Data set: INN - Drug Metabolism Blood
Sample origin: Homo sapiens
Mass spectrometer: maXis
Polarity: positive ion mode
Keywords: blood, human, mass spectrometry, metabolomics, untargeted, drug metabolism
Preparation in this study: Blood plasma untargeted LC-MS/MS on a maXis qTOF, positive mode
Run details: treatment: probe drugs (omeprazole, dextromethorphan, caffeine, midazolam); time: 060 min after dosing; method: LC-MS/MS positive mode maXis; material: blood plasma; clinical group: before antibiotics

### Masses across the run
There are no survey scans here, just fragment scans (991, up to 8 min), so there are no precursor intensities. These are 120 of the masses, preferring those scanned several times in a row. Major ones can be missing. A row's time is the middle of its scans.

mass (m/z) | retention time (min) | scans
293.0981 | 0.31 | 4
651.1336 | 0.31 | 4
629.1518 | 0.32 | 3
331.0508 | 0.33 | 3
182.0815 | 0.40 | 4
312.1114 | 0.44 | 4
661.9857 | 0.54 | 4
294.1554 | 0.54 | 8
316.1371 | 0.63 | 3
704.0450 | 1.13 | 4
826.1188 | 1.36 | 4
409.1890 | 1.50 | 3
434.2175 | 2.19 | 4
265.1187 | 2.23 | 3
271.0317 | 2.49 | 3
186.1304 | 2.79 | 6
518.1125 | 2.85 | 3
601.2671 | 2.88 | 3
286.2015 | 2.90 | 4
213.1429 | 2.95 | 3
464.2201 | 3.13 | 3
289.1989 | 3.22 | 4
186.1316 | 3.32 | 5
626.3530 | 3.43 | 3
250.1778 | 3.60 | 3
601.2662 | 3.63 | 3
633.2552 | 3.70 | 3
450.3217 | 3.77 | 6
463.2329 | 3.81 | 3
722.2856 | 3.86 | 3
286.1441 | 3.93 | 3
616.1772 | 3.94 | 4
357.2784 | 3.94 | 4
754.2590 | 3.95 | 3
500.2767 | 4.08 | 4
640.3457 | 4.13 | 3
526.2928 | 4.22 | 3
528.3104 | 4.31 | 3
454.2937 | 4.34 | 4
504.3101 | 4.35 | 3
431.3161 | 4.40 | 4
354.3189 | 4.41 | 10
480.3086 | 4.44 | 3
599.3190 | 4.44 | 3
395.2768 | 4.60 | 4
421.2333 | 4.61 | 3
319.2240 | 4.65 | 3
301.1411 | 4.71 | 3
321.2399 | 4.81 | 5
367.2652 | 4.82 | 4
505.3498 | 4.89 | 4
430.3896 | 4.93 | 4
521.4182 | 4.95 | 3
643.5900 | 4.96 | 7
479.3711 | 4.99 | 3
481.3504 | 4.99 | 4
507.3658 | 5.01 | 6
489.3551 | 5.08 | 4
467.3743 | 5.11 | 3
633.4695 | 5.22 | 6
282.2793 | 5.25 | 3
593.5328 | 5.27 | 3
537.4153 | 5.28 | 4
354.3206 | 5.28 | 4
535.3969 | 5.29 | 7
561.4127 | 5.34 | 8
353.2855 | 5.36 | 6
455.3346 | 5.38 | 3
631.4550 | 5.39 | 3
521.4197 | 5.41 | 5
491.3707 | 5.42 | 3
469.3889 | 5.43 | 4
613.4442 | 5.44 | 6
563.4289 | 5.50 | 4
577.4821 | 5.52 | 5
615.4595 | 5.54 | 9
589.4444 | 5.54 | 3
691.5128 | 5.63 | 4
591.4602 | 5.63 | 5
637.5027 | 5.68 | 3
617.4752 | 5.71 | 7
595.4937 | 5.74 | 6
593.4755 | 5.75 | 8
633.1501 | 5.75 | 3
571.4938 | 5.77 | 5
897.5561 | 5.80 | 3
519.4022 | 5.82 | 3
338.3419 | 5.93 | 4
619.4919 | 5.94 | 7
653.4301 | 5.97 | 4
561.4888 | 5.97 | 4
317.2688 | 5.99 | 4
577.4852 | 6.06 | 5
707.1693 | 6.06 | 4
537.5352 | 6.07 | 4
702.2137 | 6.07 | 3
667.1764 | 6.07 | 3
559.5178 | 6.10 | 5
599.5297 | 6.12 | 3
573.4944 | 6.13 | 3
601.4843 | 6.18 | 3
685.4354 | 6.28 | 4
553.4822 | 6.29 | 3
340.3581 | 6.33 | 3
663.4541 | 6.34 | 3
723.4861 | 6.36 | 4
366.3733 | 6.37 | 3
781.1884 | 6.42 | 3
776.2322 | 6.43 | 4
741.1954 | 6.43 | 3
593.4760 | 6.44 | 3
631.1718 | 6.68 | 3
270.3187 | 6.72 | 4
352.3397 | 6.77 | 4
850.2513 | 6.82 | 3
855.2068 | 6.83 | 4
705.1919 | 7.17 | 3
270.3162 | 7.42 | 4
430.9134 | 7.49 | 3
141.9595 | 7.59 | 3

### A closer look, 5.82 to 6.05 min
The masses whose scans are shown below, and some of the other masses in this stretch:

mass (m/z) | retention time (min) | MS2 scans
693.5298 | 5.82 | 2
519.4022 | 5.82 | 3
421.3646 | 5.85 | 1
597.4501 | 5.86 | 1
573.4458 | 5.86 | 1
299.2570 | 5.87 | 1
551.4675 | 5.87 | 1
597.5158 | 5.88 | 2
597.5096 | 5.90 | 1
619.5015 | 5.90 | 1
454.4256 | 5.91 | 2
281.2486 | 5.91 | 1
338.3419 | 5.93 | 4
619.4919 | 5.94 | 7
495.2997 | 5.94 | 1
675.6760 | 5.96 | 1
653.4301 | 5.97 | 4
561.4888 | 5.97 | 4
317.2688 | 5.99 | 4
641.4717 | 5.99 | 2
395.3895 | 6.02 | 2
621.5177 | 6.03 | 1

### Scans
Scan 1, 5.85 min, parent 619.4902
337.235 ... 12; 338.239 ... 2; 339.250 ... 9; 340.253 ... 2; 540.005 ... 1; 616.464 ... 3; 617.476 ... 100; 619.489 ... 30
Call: Tentative composition C36H68NaO6+. Another ion of the same compound would help confirm this.

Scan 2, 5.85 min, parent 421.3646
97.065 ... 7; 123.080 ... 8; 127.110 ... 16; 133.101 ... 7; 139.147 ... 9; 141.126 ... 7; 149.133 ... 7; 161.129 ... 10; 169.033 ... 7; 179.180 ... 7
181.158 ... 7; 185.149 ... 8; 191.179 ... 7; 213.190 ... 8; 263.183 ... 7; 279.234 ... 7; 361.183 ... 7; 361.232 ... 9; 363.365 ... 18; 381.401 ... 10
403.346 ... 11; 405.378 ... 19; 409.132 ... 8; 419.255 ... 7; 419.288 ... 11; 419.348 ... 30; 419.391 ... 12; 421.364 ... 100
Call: Low-mass fragments fit 149.133 C11H17+, 139.147 C10H19+. No confident formula. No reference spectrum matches.

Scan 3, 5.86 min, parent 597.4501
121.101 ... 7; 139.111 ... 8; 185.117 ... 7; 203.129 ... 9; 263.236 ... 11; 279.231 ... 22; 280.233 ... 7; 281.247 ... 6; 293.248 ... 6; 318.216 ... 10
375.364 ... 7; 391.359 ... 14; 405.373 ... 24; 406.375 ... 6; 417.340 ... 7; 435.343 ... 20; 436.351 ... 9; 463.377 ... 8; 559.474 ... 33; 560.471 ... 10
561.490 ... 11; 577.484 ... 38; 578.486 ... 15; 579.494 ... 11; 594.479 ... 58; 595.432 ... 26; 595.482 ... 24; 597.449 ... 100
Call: No confident formula. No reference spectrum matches.

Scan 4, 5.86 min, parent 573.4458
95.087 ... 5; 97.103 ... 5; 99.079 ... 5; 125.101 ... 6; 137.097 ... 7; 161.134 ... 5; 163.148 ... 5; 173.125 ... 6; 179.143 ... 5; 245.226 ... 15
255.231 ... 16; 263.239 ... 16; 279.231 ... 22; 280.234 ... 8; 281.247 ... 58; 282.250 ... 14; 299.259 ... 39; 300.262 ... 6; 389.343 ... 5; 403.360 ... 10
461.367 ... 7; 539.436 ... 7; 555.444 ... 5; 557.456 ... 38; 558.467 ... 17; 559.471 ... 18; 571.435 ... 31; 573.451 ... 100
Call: Low-mass fragments fit 97.103 C7H13+, 95.087 C7H11+. No confident formula. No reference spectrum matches.

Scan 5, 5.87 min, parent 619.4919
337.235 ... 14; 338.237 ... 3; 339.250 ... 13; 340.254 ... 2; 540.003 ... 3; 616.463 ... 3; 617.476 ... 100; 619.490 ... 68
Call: Tentative composition C36H68NaO6+. Another ion of the same compound would help confirm this.

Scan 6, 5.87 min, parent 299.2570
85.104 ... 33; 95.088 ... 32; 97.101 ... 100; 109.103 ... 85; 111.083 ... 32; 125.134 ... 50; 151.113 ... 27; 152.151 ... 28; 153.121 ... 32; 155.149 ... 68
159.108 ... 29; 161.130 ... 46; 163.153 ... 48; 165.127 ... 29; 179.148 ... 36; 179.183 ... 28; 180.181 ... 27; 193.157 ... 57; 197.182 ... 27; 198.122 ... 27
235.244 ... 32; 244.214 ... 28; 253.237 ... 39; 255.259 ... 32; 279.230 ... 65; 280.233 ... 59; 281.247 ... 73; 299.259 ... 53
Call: Tentative composition C18H35O3+. May be an in-source fragment.

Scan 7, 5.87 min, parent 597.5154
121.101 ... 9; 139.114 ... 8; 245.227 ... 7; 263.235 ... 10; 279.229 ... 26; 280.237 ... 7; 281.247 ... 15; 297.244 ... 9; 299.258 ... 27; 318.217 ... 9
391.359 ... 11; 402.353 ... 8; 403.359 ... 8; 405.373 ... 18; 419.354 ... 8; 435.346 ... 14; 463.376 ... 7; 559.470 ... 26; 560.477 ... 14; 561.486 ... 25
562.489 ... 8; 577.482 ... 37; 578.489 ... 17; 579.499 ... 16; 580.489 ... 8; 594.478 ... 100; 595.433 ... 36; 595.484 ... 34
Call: Tentative composition C36H69O6+. This scan alone may not settle the call.

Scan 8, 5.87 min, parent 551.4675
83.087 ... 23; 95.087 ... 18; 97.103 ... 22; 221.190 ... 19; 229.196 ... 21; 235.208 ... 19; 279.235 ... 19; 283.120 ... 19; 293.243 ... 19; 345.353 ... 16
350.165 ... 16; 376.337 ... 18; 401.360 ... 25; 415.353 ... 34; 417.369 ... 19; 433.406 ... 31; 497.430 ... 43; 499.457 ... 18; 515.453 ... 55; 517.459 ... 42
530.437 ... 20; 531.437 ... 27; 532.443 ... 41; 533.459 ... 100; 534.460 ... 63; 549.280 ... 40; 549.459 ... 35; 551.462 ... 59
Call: Tentative composition C34H63O5+. This scan alone may not settle the call. Confidence 0.75.
Fragment ions: m/z 83.087 C6H11+; m/z 95.087 C7H11+; m/z 97.103 C7H13+; m/z 221.190 C15H25O+; m/z 229.196 C17H25+; m/z 235.208 C16H27O+; m/z 345.353 C25H45+; m/z 401.360 C24H49O4+; m/z 417.369 C28H49O2+; m/z 433.406 C29H53O2+; m/z 497.430 C34H57O2+; m/z 533.459 C34H61O4+; m/z 551.462 C34H63O5+ precursor

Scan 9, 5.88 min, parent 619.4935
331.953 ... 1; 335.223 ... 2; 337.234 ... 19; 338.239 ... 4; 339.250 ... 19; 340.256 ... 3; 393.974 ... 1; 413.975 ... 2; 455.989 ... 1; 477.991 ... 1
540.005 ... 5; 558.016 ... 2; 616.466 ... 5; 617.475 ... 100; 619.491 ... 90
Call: Tentative composition C36H68NaO6+. Another ion of the same compound would help confirm this.

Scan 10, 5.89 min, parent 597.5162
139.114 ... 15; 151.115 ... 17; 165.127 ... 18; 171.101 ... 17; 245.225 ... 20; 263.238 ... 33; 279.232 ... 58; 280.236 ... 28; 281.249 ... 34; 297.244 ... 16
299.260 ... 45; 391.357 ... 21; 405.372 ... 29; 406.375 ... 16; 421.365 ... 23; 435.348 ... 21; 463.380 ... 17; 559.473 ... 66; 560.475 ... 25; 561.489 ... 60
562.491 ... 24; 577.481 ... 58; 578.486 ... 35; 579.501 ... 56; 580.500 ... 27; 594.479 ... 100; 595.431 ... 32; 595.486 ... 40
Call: Tentative composition C36H69O6+. This scan alone may not settle the call. Confidence 0.67.
Fragment ions: m/z 165.127 C11H17O+; m/z 171.101 C9H15O3+; m/z 245.225 C18H29+; m/z 263.238 C18H31O+; m/z 279.232 C18H31O2+; m/z 281.249 C18H33O2+; m/z 297.244 C18H33O3+; m/z 299.260 C18H35O3+; m/z 391.357 C26H47O2+; m/z 405.372 C27H49O2+; m/z 421.365 C27H49O3+; m/z 561.489 C36H65O4+; m/z 579.501 C36H67O5+

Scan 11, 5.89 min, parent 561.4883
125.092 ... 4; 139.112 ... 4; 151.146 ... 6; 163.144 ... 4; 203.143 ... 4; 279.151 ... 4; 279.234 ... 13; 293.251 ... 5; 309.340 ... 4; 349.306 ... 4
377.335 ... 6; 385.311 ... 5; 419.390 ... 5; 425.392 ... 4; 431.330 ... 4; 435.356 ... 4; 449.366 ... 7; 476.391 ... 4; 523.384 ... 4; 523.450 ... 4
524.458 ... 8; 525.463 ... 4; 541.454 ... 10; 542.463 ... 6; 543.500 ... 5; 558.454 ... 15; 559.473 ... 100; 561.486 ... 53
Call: Tentative composition C36H65O4+. This scan alone may not settle the call.

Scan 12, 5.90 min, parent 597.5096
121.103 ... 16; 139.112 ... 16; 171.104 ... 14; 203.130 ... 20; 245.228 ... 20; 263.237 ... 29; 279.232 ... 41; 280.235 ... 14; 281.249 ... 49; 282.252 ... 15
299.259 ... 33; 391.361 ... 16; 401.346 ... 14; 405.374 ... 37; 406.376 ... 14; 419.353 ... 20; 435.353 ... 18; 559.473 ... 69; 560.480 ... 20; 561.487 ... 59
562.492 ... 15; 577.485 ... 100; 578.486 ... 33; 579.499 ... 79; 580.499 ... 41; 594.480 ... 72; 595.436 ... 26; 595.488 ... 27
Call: Tentative composition C36H69O6+. This scan alone may not settle the call. Confidence 0.77.
Fragment ions: m/z 121.103 C9H13+; m/z 139.112 C9H15O+; m/z 203.130 C10H19O4+; m/z 245.228 C18H29+; m/z 263.237 C18H31O+; m/z 279.232 C18H31O2+; m/z 281.249 C18H33O2+; m/z 299.259 C18H35O3+; m/z 391.361 C26H47O2+; m/z 405.374 C27H49O2+; m/z 561.487 C36H65O4+; m/z 579.499 C36H67O5+

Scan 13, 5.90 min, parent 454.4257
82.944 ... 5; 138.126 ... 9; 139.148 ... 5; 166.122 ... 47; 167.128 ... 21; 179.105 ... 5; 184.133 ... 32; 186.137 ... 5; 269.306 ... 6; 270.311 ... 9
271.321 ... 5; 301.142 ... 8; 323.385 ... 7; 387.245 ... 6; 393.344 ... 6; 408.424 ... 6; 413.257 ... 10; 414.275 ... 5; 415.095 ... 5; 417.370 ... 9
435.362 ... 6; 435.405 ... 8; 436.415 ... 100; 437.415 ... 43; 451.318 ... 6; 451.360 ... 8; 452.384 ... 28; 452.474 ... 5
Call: Neutral losses: H2O to 436.415. Low-mass fragments fit 139.148 C10H19+. No confident formula. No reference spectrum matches.

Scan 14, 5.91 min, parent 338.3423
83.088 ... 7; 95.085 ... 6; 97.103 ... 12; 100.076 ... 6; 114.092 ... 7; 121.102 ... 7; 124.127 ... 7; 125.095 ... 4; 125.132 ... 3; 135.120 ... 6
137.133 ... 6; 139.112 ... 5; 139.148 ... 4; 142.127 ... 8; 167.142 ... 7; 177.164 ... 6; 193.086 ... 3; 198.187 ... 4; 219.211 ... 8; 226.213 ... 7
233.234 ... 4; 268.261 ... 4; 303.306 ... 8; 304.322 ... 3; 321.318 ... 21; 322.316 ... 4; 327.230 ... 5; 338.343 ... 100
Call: Likely formula C22H43NO ([M+H]+, ion C22H44NO+). Confidence 0.77.
Fragment ions: m/z 95.085 C7H11+; m/z 97.103 C7H13+; m/z 100.076 C5H10NO+; m/z 114.092 C6H12NO+; m/z 121.102 C9H13+; m/z 125.095 C8H13O+; m/z 137.133 C10H17+; m/z 139.112 C9H15O+; m/z 139.148 C10H19+; m/z 167.142 C11H19O+; m/z 177.164 C13H21+; m/z 198.187 C12H24NO+; m/z 268.261 C17H34NO+; m/z 303.306 C22H39+; m/z 321.318 C22H41O+; m/z 338.343 C22H44NO+ precursor

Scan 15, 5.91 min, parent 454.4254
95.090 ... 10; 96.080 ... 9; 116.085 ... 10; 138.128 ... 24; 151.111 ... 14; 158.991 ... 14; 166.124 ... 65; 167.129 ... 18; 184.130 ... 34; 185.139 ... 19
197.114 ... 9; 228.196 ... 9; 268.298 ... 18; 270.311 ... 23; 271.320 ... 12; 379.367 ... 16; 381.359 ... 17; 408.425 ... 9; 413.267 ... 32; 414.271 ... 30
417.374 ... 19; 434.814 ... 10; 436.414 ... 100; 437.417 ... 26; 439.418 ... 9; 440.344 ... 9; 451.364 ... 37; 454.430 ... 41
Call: Tentative composition C28H56NO3+.

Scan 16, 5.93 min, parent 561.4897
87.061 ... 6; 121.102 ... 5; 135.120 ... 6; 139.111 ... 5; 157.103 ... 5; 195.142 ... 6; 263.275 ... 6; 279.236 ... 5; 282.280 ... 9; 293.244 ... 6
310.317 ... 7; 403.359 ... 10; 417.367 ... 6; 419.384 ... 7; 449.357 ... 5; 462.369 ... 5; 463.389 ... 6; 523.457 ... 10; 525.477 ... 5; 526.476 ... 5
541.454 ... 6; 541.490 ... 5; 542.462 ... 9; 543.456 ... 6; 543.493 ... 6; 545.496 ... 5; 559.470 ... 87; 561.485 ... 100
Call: Tentative composition C36H65O4+. This scan alone may not settle the call.

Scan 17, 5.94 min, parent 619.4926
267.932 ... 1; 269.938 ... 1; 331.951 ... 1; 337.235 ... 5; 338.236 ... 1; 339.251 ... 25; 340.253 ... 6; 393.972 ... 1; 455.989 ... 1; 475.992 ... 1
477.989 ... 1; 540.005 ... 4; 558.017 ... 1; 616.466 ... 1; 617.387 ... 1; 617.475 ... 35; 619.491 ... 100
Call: Tentative composition C36H68NaO6+. Another ion of the same compound would help confirm this.

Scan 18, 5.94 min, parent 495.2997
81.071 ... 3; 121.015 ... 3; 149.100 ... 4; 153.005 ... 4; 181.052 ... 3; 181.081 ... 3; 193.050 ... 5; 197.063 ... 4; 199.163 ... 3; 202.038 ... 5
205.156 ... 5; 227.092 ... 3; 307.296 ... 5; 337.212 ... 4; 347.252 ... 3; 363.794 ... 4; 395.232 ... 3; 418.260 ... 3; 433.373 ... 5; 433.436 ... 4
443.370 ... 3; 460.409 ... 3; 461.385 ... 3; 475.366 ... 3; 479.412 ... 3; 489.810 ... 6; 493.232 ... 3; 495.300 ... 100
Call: Tentative composition C29H45NaO3P+. Another ion of the same compound would help confirm this.

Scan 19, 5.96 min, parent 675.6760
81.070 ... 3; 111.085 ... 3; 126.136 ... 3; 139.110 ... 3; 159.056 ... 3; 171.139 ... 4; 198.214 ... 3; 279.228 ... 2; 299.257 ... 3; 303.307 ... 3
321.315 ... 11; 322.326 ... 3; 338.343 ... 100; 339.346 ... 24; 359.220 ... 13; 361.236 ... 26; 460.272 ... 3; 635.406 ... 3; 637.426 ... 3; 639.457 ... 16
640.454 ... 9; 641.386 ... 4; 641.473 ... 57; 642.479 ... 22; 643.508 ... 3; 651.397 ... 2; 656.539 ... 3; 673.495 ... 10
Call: Elutes with scan 14, and the two masses fit one molecule, C22H43NO, as [M+H]+ there and [2M+H]+ here. That would make the ion C44H87N2O2+.

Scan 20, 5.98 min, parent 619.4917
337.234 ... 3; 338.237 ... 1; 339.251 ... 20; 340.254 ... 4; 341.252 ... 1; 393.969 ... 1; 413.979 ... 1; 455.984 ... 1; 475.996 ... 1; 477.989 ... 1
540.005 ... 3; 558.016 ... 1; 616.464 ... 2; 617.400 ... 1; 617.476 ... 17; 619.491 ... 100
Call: Tentative composition C36H68NaO6+. Another ion of the same compound would help confirm this.

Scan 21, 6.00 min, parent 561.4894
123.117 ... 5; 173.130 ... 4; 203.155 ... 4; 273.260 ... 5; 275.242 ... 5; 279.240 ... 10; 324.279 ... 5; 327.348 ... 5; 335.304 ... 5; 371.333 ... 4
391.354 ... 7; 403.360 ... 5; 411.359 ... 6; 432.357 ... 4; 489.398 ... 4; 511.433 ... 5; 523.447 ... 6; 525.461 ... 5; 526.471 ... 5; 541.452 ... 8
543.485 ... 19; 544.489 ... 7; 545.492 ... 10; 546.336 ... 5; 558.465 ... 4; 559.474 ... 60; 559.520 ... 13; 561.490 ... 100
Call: Tentative composition C36H65O4+. This scan alone may not settle the call.

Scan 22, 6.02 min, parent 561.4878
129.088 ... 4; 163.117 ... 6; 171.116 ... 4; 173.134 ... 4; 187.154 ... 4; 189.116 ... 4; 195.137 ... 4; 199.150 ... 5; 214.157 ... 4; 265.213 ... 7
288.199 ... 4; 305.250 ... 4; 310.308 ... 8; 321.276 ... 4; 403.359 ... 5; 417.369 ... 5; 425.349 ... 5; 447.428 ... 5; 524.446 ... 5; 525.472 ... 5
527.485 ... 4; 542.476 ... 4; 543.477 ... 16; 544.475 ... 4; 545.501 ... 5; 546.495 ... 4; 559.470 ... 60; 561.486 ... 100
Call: Tentative composition C36H65O4+.

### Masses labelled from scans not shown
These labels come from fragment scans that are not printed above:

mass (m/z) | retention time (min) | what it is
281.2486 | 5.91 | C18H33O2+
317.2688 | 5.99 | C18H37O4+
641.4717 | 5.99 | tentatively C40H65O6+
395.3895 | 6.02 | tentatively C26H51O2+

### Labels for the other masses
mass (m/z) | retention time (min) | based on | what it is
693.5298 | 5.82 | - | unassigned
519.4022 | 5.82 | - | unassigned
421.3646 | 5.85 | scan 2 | unassigned
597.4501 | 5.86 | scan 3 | unassigned
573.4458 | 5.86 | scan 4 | unassigned
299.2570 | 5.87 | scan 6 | tentatively C18H35O3+
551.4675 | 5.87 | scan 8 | tentatively C34H63O5+
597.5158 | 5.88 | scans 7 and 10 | tentatively C36H69O6+
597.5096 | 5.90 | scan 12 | tentatively C36H69O6+
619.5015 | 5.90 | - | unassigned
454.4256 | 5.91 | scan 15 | tentatively C28H56NO3+
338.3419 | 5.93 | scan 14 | probably C22H43NO [M+H]+
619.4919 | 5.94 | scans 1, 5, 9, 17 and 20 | tentatively C36H68NaO6+
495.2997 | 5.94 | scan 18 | tentatively C29H45NaO3P+
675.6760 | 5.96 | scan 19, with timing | probably [2M+H]+ of the molecule that gives 338.3419 (C22H43NO)
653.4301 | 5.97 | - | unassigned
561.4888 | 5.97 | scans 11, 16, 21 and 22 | tentatively C36H65O4+
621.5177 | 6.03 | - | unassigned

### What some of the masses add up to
- At 5.93 min, 2 masses probably come from one molecule, C22H43NO: 338.3419 [M+H]+ and 675.6760 [2M+H]+.